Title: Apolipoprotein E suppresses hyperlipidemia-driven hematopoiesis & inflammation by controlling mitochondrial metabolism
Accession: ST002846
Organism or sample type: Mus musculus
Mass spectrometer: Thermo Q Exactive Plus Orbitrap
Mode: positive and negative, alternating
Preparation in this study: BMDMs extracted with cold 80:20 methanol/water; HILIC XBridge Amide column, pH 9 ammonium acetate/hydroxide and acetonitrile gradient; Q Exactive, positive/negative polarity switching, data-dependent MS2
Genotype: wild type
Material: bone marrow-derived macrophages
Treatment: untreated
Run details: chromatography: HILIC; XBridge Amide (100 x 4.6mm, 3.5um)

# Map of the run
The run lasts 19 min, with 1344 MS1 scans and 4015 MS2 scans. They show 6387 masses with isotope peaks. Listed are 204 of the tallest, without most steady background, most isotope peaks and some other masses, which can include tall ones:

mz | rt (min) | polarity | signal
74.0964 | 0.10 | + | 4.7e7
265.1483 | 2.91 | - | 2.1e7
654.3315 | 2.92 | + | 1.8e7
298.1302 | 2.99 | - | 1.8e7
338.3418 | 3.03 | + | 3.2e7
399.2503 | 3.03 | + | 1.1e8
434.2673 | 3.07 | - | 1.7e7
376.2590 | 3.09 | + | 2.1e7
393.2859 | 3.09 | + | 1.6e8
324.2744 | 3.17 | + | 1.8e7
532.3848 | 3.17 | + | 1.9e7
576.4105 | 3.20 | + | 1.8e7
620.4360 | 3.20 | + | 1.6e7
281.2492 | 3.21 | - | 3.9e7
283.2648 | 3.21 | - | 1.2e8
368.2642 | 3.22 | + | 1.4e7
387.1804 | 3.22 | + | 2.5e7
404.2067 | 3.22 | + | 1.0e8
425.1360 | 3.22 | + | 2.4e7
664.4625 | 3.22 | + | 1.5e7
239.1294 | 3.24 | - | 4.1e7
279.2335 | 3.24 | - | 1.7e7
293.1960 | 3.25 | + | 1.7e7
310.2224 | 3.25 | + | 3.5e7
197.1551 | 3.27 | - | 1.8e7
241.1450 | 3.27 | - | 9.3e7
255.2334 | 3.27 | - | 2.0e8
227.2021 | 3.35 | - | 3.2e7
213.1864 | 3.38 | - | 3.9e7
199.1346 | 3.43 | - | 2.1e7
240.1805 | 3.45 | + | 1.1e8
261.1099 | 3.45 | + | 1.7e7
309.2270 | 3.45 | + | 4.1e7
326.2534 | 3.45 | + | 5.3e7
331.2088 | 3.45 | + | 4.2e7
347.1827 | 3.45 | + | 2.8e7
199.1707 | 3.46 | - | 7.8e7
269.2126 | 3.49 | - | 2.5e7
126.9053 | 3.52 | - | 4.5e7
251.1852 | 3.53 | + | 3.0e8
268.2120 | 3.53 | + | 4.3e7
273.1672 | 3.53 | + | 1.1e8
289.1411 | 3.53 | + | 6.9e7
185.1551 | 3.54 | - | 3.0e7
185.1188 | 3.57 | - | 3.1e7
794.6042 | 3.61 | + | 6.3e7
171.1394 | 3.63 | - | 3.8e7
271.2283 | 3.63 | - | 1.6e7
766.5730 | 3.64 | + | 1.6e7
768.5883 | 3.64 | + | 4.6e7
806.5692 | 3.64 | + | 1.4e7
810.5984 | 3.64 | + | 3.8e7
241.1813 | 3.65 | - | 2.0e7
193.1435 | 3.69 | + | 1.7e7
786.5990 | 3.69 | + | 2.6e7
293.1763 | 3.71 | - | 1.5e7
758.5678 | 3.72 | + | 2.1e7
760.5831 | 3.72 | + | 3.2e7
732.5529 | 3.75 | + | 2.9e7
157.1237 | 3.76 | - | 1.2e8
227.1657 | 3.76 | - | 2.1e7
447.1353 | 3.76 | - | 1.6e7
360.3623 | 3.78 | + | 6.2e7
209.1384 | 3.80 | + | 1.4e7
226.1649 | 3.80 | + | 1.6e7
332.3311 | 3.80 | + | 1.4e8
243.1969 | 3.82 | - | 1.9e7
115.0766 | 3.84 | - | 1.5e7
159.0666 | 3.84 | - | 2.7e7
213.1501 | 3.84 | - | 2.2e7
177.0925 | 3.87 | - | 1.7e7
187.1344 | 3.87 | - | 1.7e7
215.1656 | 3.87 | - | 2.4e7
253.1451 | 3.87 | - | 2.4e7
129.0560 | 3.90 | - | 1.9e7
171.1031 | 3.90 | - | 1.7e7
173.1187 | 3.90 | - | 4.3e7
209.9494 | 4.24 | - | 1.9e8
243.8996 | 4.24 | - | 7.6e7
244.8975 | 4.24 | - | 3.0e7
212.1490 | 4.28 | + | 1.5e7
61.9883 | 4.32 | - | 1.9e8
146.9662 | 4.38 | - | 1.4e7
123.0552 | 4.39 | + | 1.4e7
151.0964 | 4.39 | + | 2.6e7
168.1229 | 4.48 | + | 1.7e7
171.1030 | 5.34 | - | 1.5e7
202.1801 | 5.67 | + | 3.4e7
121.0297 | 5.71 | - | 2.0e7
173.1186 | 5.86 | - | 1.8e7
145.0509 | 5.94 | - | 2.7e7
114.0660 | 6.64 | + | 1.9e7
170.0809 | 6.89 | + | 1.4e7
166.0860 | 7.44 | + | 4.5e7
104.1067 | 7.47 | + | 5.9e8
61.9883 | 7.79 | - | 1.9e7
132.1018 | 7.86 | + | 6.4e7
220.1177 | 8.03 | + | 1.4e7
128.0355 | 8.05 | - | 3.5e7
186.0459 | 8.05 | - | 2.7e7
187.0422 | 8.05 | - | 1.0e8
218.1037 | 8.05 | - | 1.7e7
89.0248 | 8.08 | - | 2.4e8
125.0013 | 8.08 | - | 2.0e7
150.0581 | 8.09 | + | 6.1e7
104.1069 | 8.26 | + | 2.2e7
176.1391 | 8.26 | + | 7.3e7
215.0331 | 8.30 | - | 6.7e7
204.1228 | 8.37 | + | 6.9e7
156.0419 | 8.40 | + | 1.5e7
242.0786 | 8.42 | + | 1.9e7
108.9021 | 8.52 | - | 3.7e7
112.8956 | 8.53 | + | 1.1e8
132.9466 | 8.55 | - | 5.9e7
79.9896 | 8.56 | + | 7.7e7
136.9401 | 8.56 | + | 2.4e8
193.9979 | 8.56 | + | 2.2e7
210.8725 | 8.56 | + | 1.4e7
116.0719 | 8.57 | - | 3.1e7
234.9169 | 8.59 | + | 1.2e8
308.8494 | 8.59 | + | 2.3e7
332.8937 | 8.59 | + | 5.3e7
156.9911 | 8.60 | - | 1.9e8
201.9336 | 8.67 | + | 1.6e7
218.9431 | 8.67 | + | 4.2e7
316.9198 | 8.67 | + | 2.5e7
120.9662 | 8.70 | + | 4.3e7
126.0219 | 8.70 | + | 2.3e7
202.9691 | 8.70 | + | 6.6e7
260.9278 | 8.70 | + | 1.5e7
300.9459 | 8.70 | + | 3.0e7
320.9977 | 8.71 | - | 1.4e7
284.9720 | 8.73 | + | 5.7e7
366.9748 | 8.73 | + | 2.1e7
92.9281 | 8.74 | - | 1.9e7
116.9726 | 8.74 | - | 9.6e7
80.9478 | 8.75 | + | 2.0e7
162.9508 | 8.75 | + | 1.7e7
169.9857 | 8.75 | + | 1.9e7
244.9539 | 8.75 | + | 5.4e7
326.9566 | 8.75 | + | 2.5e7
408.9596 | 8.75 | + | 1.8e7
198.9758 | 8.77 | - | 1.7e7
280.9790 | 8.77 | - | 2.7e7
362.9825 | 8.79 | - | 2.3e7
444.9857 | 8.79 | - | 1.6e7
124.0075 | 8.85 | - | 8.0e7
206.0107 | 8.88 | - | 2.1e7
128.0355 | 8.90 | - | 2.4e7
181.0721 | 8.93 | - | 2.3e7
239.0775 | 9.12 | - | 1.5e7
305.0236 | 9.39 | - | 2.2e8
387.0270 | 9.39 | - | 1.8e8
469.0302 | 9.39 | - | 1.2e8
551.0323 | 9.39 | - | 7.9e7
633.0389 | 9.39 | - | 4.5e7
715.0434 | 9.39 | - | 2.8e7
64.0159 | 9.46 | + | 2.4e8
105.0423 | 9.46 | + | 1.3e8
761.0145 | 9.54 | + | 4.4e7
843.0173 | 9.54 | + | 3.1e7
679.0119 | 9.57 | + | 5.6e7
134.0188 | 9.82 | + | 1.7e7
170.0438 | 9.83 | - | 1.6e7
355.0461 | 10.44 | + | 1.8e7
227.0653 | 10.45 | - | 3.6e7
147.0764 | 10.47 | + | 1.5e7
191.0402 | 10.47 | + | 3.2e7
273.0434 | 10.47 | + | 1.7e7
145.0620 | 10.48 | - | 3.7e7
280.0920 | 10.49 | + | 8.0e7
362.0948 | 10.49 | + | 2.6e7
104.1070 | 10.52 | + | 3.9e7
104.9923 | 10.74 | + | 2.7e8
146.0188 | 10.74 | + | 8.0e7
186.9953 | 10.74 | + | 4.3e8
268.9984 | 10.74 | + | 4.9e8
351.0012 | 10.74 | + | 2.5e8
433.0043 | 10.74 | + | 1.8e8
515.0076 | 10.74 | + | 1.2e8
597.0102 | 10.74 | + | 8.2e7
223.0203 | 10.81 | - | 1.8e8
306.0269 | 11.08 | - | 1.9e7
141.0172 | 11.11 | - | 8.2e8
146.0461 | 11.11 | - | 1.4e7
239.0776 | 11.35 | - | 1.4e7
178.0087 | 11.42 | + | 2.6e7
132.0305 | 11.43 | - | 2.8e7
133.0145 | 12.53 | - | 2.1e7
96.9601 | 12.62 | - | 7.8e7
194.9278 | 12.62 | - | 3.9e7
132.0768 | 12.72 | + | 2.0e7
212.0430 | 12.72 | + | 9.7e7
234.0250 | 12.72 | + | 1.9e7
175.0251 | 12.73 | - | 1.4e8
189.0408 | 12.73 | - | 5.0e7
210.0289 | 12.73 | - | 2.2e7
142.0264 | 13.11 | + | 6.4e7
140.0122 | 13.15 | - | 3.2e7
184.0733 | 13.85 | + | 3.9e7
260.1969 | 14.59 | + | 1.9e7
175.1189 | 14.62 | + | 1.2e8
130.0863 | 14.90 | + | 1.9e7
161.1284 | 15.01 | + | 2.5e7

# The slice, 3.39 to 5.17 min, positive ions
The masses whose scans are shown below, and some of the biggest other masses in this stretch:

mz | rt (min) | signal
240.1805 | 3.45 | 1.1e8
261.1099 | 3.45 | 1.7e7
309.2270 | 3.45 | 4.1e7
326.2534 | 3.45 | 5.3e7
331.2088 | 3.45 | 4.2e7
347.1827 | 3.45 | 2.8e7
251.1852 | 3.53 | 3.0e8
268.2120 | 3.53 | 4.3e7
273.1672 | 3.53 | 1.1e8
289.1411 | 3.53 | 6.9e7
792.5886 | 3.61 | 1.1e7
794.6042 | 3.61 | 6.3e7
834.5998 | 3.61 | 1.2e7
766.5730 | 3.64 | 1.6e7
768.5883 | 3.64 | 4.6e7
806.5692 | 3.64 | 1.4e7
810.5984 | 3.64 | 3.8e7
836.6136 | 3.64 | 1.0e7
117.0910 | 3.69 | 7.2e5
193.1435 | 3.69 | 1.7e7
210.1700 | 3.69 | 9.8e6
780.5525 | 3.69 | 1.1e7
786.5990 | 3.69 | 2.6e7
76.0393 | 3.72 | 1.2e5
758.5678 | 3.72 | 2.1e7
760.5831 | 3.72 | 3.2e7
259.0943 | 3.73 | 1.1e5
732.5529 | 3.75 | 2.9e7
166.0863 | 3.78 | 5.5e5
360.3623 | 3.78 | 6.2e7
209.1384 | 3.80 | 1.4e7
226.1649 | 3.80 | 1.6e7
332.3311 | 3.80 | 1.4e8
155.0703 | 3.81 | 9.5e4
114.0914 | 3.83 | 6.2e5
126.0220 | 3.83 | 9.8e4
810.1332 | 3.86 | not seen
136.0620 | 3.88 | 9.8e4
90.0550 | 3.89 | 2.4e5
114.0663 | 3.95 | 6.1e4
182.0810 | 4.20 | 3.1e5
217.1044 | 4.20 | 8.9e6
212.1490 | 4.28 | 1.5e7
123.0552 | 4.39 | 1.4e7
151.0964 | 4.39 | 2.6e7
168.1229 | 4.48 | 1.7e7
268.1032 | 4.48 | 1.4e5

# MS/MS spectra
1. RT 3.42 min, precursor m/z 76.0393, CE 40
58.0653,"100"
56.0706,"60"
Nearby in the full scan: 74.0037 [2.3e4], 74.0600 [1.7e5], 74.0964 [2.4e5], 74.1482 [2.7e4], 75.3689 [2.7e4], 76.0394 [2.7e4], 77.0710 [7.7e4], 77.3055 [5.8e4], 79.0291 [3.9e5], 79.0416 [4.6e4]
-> The ion is C2H6NO2+. This scan alone may not settle the call. Much of the strong signal is not assigned to this ion.

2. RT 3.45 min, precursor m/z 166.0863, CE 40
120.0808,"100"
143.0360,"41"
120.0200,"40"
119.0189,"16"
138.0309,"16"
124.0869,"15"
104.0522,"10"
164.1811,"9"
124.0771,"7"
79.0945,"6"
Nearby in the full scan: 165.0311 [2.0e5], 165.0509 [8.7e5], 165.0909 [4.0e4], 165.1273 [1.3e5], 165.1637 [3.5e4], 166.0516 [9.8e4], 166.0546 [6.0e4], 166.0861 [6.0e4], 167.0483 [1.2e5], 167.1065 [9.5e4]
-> [M+H]+ of C9H11NO2; best candidate, uncertain: Phenylalanine, NC(Cc1ccccc1)C(=O)O. The spectrum may be mixed.
Assigned peaks:
  120.0200 = C7H4O2+•
  120.0808 = C8H10N+ (loss of CH2O2)
Candidates for C9H11NO2 [M+H]+, with the chance of each:
  Phenylalanine, NC(Cc1ccccc1)C(=O)O, p=51%
  phenyl-Alanine, CC(Nc1ccccc1)C(=O)O, p=4%
  other, p=45%

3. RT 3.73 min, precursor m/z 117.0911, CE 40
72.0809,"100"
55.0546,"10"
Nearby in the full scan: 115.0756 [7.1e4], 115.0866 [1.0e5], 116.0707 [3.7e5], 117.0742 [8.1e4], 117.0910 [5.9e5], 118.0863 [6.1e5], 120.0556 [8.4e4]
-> Ion formula probably C6H13O2+. Much of the strong signal is not assigned to this ion.

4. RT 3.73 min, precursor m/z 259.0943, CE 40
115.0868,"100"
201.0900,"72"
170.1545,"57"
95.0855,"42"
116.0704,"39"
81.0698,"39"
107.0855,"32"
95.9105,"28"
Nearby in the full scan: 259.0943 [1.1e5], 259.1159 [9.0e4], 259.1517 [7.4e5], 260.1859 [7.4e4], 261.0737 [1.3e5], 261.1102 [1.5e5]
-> Ion formula probably C13H16NaO4+. The call may need more than this one scan. The spectrum may be mixed.

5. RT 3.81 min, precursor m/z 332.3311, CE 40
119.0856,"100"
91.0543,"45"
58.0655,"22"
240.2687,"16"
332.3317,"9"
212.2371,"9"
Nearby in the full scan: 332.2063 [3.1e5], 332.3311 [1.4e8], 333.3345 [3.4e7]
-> Ion formula probably C23H42N+.
Assigned peaks:
  58.0655 = C3H8N+
  91.0543 = C7H7+
  119.0856 = C9H11+
  212.2371 = C14H30N+
  240.2687 = C16H34N+ (loss of C7H8)
  332.3317 = precursor

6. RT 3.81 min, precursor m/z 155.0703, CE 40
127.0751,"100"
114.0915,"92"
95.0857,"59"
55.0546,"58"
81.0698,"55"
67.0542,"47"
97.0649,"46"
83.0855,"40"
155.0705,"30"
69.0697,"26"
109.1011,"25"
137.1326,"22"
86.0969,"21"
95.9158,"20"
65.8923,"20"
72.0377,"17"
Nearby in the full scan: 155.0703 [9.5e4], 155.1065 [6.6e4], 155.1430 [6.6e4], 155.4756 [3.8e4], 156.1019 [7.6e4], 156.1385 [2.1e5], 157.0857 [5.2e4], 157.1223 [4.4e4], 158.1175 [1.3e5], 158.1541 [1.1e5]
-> Precursor loses CO to 127.0751, C2H2O3 to 81.0698. Small ions: 95.0857 C7H11+, 83.0855 C6H11+, 81.0698 C6H9+, 69.0697 C5H9+, 67.0542 C5H7+, 55.0546 C4H7+. The spectrum may be mixed.

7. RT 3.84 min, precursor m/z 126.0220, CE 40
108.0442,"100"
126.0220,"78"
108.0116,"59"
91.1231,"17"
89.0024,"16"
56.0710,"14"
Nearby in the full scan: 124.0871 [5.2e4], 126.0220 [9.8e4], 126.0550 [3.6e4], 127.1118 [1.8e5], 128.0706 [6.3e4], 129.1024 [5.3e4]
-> The ion is C2H8NO3S+.

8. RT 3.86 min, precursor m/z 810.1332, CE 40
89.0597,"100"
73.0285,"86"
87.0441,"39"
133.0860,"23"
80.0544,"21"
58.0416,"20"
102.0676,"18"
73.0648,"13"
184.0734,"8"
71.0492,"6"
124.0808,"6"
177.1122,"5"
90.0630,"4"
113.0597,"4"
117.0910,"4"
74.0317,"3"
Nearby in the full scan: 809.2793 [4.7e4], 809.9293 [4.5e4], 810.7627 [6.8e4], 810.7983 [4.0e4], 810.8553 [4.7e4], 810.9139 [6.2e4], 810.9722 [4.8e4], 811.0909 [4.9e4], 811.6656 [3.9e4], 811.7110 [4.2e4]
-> Small ions: 89.0597 C4H9O2+, 87.0441 C4H7O2+, 73.0285 C3H5O2+, 71.0492 C4H7O+.

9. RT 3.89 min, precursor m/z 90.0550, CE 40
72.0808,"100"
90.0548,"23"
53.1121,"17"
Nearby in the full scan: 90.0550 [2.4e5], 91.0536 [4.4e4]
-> The ion is C3H8NO2+. This scan alone may not settle the call. Much of the strong signal is not assigned to this ion.

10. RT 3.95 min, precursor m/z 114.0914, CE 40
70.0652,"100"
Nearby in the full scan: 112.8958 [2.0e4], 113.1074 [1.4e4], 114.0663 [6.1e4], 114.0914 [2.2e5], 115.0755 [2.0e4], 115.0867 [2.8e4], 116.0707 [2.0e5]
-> The ion is C6H12NO+. This ion alone may not settle the call.
Assigned peaks:
  70.0652 = C4H8N+ (loss of C2H4O)

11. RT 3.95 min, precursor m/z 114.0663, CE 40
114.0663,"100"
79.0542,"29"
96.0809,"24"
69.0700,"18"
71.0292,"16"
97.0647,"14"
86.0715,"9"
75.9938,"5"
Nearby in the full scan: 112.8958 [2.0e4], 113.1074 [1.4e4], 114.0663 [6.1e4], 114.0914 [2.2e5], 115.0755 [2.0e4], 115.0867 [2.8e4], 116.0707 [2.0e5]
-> C4H8N3O+; most likely C4H7N3O as [M+H]+. No structure assigned. The spectrum may be mixed.

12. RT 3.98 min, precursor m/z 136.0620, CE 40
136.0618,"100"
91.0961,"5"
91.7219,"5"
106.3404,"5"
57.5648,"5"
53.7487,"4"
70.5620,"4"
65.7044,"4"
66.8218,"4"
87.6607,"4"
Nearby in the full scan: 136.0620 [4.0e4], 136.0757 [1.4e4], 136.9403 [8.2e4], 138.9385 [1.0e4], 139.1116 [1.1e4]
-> The ion is C5H6N5+. This scan alone may not settle the call.

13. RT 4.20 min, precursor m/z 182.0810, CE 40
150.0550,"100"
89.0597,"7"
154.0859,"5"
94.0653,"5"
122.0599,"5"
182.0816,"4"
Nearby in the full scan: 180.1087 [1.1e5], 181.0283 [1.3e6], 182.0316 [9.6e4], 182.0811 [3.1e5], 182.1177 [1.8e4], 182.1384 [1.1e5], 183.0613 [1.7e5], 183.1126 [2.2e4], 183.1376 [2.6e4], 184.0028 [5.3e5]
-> C9H12NO3+; most likely C9H11NO3 as [M+H]+. No structure assigned.
Assigned peaks:
  89.0597 = C4H9O2+ (loss of C5H3NO)
  94.0653 = C6H8N+ (loss of C3H4O3)
  122.0599 = C7H8NO+ (loss of C2H4O2)
  150.0550 = C8H8NO2+ (loss of CH4O)
  154.0859 = C8H12NO2+ (loss of CO)
  182.0816 = precursor

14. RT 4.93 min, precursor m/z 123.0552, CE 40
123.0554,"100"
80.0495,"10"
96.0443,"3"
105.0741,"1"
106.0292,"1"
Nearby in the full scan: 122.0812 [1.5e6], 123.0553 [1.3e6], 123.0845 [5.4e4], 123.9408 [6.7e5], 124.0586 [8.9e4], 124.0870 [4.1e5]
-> [M+H]+ of C6H6N2O; probably Nicotinamide, NC(=O)c1cccnc1 or a near isomer. Likely class: Pyridines and derivatives.
Assigned peaks:
  80.0495 = C5H6N+ (loss of HNCO)
  96.0443 = C5H6NO+ (loss of HCN)
  106.0292 = C6H4NO+ (loss of NH3)
  123.0554 = precursor
Candidates for C6H6N2O [M+H]+, with the chance of each:
  Nicotinamide, NC(=O)c1cccnc1, p=43%
  other, p=57%

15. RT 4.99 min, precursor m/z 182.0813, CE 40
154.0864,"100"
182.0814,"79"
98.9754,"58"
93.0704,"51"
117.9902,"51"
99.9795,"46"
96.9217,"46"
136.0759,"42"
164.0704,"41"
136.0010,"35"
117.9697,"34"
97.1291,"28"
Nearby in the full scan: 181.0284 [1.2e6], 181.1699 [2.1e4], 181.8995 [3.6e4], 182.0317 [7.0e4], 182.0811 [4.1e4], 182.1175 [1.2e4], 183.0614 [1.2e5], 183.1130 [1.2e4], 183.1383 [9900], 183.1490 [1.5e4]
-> The ion is C9H12NO3+. This scan alone may not settle the call. The spectrum may be mixed.

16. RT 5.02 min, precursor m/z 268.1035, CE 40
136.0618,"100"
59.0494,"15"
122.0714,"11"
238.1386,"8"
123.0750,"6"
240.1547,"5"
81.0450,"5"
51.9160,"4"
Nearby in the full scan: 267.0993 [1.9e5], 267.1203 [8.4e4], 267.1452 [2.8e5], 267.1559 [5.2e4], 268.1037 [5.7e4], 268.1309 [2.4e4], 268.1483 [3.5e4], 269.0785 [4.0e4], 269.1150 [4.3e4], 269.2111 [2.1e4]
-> [M+H]+ of C10H13N5O4; a weak lead is Adenosine, Nc1ncnc2c1ncn2C1OC(CO)C(O)C1O or something close to it. The spectrum may be mixed.
Assigned peaks:
  59.0494 = C3H7O+
  81.0450 = C4H5N2+
  122.0714 = C6H8N3+
  136.0618 = C5H6N5+
Candidates for C10H13N5O4 [M+H]+, with the chance of each:
  Adenosine, Nc1ncnc2c1ncn2C1OC(CO)C(O)C1O, p=31%
  other, p=69%

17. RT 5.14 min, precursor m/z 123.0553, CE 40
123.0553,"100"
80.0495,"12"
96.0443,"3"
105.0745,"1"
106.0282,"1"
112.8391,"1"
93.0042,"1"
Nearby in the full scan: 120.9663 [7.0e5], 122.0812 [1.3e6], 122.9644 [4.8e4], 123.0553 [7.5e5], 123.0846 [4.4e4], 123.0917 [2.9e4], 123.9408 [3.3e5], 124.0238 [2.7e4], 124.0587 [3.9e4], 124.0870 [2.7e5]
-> [M+H]+ of C6H6N2O; a weak lead is Nicotinamide, NC(=O)c1cccnc1 or something close to it. Likely class: Pyridines and derivatives.
Assigned peaks:
  80.0495 = C5H6N+ (loss of HNCO)
  96.0443 = C5H6NO+ (loss of HCN)
  106.0282 = C6H4NO+ (loss of NH3)
  123.0553 = precursor
Candidates for C6H6N2O [M+H]+, with the chance of each:
  Nicotinamide, NC(=O)c1cccnc1, p=43%
  other, p=57%

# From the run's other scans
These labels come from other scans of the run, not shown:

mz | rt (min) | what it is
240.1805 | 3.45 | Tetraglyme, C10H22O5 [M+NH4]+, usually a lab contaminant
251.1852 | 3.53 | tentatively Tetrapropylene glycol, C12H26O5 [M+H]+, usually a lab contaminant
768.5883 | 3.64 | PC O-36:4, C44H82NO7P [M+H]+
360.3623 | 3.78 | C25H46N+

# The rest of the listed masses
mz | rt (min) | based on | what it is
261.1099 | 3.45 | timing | probably [M+K]+ of the molecule that gives 240.1805 (Tetraglyme), usually a lab contaminant
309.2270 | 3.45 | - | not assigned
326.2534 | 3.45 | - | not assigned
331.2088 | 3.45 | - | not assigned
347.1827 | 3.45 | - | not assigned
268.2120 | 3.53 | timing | probably [M+NH4]+ of the molecule that gives 251.1852 (tentatively Tetrapropylene glycol), usually a lab contaminant
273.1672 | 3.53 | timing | probably [M+Na]+ of the molecule that gives 251.1852 (tentatively Tetrapropylene glycol), usually a lab contaminant
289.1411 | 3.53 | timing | probably [M+K]+ of the molecule that gives 251.1852 (tentatively Tetrapropylene glycol), usually a lab contaminant
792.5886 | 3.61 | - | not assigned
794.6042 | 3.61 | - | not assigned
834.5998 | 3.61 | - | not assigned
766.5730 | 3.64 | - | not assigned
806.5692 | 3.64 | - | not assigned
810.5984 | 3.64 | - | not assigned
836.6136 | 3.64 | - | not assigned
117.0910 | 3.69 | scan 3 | tentatively C6H13O2+ (the spectrum may be mixed)
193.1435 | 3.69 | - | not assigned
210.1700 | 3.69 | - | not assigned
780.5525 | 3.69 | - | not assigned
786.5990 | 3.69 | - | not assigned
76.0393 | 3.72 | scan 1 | probably C2H6NO2+ (the spectrum may be mixed)
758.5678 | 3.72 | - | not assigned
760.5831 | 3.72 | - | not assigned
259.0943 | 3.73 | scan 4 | tentatively C13H16NaO4+ (the spectrum may be mixed)
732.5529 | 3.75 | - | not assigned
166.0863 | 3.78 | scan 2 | tentatively Phenylalanine, C9H11NO2 [M+H]+ (the spectrum may be mixed)
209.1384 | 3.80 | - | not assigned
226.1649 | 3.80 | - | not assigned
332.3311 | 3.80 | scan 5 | tentatively C23H42N+
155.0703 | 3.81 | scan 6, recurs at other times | not assigned (perhaps background, or a peak's tail)
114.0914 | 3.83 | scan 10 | probably C6H12NO+
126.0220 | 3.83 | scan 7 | probably C2H8NO3S+
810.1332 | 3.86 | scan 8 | not assigned
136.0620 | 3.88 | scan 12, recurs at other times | probably C5H6N5+ (perhaps background, or a peak's tail)
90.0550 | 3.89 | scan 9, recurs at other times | probably C3H8NO2+ (the spectrum may be mixed) (perhaps background, or a peak's tail)
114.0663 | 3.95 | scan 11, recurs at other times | probably C4H7N3O [M+H]+ (the spectrum may be mixed) (perhaps background, or a peak's tail)
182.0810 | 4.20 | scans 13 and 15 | probably C9H11NO3 [M+H]+
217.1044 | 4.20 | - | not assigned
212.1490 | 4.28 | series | probably an ethoxylated polymer, one of a series 44.026 Da apart in neutral mass
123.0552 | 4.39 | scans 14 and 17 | likely Nicotinamide or an isomer, C6H6N2O [M+H]+
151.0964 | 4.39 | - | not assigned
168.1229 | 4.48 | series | probably an ethoxylated polymer, one of a series 44.026 Da apart in neutral mass
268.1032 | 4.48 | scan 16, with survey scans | probably an isotope peak of 266.1053, and not the ion that its scan alone suggests

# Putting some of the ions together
- At 3.45 min, 2 masses probably come from one molecule, Tetraglyme (C10H22O5), usually a lab contaminant: 240.1805 [M+NH4]+ and 261.1099 [M+K]+.
- At 3.53 min, 4 masses probably come from one molecule, tentatively Tetrapropylene glycol (C12H26O5), usually a lab contaminant: 251.1852 [M+H]+, 273.1672 [M+Na]+, 268.2120 [M+NH4]+ and 289.1411 [M+K]+.